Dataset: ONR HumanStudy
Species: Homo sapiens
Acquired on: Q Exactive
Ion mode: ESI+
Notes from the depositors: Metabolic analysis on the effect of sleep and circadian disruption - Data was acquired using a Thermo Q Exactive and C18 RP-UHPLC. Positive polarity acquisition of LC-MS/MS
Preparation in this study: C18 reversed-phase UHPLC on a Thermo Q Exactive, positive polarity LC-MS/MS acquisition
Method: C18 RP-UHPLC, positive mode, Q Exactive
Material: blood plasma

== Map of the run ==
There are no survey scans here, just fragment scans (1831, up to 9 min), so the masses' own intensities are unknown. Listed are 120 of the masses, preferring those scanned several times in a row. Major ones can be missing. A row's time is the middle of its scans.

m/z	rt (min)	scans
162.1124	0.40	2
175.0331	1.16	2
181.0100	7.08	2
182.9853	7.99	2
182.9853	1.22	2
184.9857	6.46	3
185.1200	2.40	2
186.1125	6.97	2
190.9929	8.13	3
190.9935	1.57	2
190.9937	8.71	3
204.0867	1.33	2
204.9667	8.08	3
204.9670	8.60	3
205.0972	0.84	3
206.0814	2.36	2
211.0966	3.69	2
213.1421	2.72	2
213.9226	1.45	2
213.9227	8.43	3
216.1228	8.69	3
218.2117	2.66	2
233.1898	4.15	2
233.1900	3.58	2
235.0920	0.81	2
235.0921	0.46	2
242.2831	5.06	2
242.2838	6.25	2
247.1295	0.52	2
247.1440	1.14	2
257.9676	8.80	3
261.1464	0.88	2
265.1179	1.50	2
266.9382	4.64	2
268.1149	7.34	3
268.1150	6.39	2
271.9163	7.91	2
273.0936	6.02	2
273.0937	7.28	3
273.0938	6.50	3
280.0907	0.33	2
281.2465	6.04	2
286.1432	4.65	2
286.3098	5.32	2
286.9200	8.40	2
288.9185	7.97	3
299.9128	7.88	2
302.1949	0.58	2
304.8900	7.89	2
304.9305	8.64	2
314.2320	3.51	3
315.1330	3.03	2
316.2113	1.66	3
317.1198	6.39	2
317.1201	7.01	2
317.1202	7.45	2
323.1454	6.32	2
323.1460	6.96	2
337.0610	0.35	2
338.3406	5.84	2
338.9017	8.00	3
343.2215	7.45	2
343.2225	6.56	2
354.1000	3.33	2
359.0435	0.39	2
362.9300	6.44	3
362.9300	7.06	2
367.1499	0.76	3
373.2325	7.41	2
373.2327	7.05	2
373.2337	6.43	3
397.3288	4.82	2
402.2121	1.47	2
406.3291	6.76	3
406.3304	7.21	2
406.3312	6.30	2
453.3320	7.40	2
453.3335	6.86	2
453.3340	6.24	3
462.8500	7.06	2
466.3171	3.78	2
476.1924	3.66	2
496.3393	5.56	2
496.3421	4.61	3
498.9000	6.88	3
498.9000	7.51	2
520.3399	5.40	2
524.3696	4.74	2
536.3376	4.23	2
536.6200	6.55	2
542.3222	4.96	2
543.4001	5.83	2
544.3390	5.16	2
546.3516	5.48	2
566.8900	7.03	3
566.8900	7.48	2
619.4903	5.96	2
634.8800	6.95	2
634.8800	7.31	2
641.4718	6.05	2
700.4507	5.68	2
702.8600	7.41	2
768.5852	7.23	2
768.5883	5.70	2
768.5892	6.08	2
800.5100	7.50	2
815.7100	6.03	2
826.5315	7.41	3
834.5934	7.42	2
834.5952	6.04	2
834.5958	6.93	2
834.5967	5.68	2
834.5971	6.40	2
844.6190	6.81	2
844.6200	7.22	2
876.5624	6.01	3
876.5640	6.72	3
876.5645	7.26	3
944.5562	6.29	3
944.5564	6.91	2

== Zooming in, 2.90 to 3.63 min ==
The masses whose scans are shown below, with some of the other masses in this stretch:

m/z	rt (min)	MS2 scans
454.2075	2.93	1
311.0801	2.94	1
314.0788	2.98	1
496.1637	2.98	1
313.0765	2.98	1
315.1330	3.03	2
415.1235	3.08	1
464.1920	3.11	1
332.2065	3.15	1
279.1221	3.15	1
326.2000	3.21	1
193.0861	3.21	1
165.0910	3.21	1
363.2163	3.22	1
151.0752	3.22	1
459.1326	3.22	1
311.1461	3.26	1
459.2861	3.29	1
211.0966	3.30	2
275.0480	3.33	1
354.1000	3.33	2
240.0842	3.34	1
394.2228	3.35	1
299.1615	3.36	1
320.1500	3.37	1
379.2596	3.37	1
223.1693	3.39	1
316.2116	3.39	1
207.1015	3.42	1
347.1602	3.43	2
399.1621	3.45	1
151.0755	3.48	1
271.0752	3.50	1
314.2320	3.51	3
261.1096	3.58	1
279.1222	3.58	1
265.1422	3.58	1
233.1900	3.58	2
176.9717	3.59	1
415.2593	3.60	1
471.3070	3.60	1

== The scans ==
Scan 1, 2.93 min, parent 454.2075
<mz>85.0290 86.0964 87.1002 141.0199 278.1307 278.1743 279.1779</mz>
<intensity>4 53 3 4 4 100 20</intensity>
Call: Likely formula C22H31NO9 ([M+H]+, ion C22H32NO9+). Estimated probability 0.98. Class: Organooxygen compounds.
Annotated peaks: 85.0290 C4H5O2+; 86.0964 C5H12N+; 278.1743 C16H24NO3+
Ranked candidates for C22H31NO9 [M+H]+: O=C(O)C1OC(Oc2cc(CCCCC(=O)N3CCCCC3)ccc2O)C(O)C(O)C1O (in silico) (12%); O=C(O)C1OC(Oc2ccc(CCCCC(=O)N3CCCCC3)cc2O)C(O)C(O)C1O (in silico) (10%); something else (78%)

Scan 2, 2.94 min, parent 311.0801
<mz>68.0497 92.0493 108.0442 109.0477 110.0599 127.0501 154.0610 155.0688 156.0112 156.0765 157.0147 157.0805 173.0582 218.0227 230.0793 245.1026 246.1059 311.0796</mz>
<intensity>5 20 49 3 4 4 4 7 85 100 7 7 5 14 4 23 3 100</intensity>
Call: C12H14N4O4S, seen as [M+H]+. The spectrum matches Sulfadimethoxine, COc1cc(NS(=O)(=O)c2ccc(N)cc2)nc(OC)n1 (MSI level 2). The spectrum does not separate it from Sulfadoxine (COc1ncnc(NS(=O)(=O)c2ccc(N)cc2)c1OC).
Annotated peaks: 92.0493 C6H6N+; 108.0442 C6H6NO+; 110.0599 C6H8NO+; 127.0501 C5H7N2O2+; 154.0610 C6H8N3O2+; 156.0112 C6H6NO2S+; 156.0765 C6H10N3O2+; 218.0227 C6H8N3O4S+ (loss of C6H7N); 245.1026 C12H13N4O2+ (loss of H2O2S); 311.0796 precursor

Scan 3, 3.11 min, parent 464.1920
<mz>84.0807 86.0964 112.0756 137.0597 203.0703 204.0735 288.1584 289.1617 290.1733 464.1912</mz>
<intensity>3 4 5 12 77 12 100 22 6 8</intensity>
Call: Likely formula C23H29NO9 ([M+H]+, ion C23H30NO9+). Estimated probability 0.98.
Annotated peaks: 112.0756 C6H10NO+; 137.0597 C8H9O2+; 203.0703 C12H11O3+; 288.1584 C17H22NO3+; 290.1733 C17H24NO3+; 464.1912 precursor
Ranked candidates for C23H29NO9 [M+H]+: COc1cc(C=CC=CC(=O)N2CCCCC2)ccc1OC1OC(C(=O)O)C(O)C(O)C1O (in silico) (21%); COc1ccc(C=CC=CC(=O)N2CCCCC2)cc1OC1OC(C(=O)O)C(O)C(O)C1O (in silico) (3%); something else (76%)

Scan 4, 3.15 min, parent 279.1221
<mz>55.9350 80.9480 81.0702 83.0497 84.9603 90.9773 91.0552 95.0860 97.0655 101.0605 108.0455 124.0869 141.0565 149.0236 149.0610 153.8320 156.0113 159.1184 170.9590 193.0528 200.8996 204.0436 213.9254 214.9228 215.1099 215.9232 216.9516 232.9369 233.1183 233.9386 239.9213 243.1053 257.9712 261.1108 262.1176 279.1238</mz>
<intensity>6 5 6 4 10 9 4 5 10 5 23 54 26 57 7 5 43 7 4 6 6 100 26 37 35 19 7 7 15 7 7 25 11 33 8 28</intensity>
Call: Mass differences fit H2O to 261.1108. By mass alone: 97.0655 C6H9O+, 81.0702 C6H9+.

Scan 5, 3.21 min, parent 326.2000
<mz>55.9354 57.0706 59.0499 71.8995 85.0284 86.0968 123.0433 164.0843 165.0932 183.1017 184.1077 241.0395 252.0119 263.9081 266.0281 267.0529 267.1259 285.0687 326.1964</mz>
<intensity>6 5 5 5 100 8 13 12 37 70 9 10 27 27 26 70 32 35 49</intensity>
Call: Mass differences fit C3H9N to 267.1259. By mass alone: 86.0968 C5H12N+, 85.0284 C4H5O2+, 57.0706 C4H9+.

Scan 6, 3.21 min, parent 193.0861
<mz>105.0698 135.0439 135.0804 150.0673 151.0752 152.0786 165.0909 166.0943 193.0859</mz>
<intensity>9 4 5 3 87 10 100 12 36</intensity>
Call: The ion is C11H13O3+. Estimated probability 1.00.
Annotated peaks: 105.0698 C8H9+ (loss of C3H4O3); 135.0804 C9H11O+ (loss of C2H2O2); 151.0752 C9H11O2+ (loss of C2H2O); 165.0909 C10H13O2+ (loss of CO); 193.0859 precursor

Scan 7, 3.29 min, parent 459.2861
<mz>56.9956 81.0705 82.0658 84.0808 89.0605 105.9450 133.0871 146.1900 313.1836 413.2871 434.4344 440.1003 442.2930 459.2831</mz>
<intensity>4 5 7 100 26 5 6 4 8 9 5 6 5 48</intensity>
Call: By mass alone: 89.0605 C4H9O2+, 84.0808 C5H10N+, 82.0658 C5H8N+. Often a marker: 89.0605 (polyethylene glycol unit), 84.0808 (lysine or pipecolate immonium); isomers are possible. Tentative formulas, best first: C26H39N2O5+ 0.13.

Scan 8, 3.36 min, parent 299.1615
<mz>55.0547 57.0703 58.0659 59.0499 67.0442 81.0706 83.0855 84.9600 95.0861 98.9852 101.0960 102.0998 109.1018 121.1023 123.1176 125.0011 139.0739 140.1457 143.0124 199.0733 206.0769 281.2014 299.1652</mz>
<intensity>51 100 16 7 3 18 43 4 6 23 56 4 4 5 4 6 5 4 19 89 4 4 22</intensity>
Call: [M+H]+, C12H27O6P, CCCCOCCOP(=O)(O)OCCOCCCC, Bis(2-butoxyethyl) hydrogen phosphate [level 2] No standard was run, so an isomer is possible.
Annotated peaks: 55.0547 C4H7+; 57.0703 C4H9+ (*CCCC); 59.0499 C3H7O+; 83.0855 C6H11+; 101.0960 C6H13O+ (*CCOCCCC); 199.0733 C6H16O5P+ (*OP(=O)(O)OCCOCCCC); 299.1652 precursor

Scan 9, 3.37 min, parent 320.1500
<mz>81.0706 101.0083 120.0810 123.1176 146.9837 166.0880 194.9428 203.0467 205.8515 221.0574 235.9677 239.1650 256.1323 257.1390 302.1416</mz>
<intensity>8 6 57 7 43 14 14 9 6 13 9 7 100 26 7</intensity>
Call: By mass alone: 123.1176 C9H15+, 120.0810 C8H10N+, 81.0706 C6H9+. Often a marker: 120.0810 (phenylalanine immonium); isomers are possible.

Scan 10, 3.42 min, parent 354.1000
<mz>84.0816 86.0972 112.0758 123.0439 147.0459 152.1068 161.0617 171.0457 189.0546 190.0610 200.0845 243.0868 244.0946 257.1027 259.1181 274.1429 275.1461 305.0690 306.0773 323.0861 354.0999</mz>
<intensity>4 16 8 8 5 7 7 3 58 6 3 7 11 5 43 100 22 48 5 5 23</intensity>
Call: Likely formula C16H19NO6S ([M+H]+, ion C16H20NO6S+). Estimated probability 0.98.
Annotated peaks: 86.0972 C5H12N+; 112.0758 C6H10NO+; 123.0439 C7H7O2+; 152.1068 C9H14NO+; 189.0546 C11H9O3+; 243.0868 C11H15O6+; 244.0946 C11H16O6+•; 257.1027 C12H17O6+ (loss of C4H3NS); 274.1429 C16H20NO3+ (loss of SO3); 354.0999 precursor
Ranked candidates for C16H19NO6S [M+H]+: O=C(C=CC=Cc1ccc(O)c(OS(=O)(=O)O)c1)N1CCCCC1 (in silico) (10%); something else (90%)

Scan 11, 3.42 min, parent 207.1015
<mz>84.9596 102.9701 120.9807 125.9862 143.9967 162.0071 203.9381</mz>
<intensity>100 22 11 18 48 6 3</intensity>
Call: Likely calcium adduct ion: CaC6H19N2O3+. Estimated probability 0.75.

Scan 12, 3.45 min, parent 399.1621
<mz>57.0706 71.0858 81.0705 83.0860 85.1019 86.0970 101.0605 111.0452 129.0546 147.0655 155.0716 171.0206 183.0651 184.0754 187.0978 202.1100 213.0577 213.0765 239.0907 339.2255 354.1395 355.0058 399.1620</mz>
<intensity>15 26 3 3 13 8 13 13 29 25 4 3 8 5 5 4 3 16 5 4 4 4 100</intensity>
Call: Mass differences fit CH3NO to 354.1395. By mass alone: 101.0605 C5H9O2+, 86.0970 C5H12N+, 85.1019 C6H13+, 83.0860 C6H11+, 81.0705 C6H9+, 71.0858 C5H11+, 57.0706 C4H9+.

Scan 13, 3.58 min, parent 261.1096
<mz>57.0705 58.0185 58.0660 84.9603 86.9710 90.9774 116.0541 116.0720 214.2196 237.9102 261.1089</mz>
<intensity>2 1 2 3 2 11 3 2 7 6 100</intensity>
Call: Likely inorganic or metal-containing ion. A better scan would help confirm this. Estimated probability 0.76.

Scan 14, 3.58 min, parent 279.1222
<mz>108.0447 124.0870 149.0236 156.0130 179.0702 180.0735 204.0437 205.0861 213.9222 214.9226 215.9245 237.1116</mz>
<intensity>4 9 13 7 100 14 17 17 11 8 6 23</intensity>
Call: Likely formula C15H18O5 ([M+H]+, ion C15H19O5+). Estimated probability 0.78.
Annotated peaks: 149.0236 C8H5O3+; 179.0702 C10H11O3+; 205.0861 C12H13O3+ (loss of C3H6O2); 237.1116 C13H17O4+ (loss of C2H2O)

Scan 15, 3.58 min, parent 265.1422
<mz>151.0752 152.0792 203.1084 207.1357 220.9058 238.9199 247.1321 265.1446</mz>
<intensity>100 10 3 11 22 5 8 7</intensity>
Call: [M+H]+ of C15H20O4; best candidate, uncertain: Gamma-CEHC, Cc1c(O)cc2c(c1C)OC(C)(CCC(=O)O)CC2. Estimated probability 0.52.
Annotated peaks: 151.0752 C9H11O2+; 247.1321 C15H19O3+ (loss of H2O); 265.1446 precursor
Ranked candidates for C15H20O4 [M+H]+: Gamma-CEHC, Cc1c(O)cc2c(c1C)OC(C)(CCC(=O)O)CC2 (52%); Cc1cc(O)c(C)c2c1OC(C)(CCC(=O)O)CC2 (19%); Cc1cc2c(c(C)c1O)CC(CC(=O)O)C(C)(C)O2 (14%); Cc1cc2c(c(C)c1O)CCC(C)(CCC(=O)O)O2 (5%); something else (10%)

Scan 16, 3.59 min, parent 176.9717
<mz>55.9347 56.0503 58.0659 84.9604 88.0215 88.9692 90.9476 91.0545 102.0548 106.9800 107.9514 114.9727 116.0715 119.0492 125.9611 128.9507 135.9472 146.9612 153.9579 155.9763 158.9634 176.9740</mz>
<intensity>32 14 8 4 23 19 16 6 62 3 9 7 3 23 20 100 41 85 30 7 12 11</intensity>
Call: Likely inorganic or metal-containing ion. Estimated probability 0.80.

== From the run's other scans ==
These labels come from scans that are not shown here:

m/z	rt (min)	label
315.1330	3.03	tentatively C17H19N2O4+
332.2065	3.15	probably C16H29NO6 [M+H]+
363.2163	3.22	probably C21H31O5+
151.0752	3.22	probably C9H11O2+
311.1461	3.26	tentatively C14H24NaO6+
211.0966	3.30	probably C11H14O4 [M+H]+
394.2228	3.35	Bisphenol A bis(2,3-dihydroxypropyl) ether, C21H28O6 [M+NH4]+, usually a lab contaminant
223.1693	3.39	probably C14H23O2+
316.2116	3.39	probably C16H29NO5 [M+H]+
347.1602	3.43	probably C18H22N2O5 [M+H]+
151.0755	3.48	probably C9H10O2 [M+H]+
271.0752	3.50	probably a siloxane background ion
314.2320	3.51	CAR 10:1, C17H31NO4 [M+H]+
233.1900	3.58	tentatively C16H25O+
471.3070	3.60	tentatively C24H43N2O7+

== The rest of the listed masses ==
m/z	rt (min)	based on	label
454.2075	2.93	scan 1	probably C22H31NO9 [M+H]+
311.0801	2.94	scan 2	putatively Sulfadimethoxine or an isomer, C12H14N4O4S [M+H]+, often an added standard
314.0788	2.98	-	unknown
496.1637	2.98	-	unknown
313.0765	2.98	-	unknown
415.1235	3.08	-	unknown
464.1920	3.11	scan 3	probably C23H29NO9 [M+H]+
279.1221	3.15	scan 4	unknown
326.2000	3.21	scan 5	unknown
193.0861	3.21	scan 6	C11H13O3+
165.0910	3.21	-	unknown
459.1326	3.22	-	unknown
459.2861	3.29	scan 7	unknown
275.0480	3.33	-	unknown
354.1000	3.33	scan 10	probably C16H19NO6S [M+H]+
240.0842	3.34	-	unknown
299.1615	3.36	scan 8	putatively Bis(2-butoxyethyl) hydrogen phosphate, C12H27O6P [M+H]+, usually a lab contaminant
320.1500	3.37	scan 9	unknown
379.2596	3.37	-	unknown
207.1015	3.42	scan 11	probably a calcium adduct ion
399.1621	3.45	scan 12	unknown
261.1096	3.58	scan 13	probably an inorganic or metal-containing ion
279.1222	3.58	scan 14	probably C15H18O5 [M+H]+
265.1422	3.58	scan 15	tentatively Gamma-CEHC, C15H20O4 [M+H]+
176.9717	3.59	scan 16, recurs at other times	probably an inorganic or metal-containing ion (perhaps background, or a peak's tail)
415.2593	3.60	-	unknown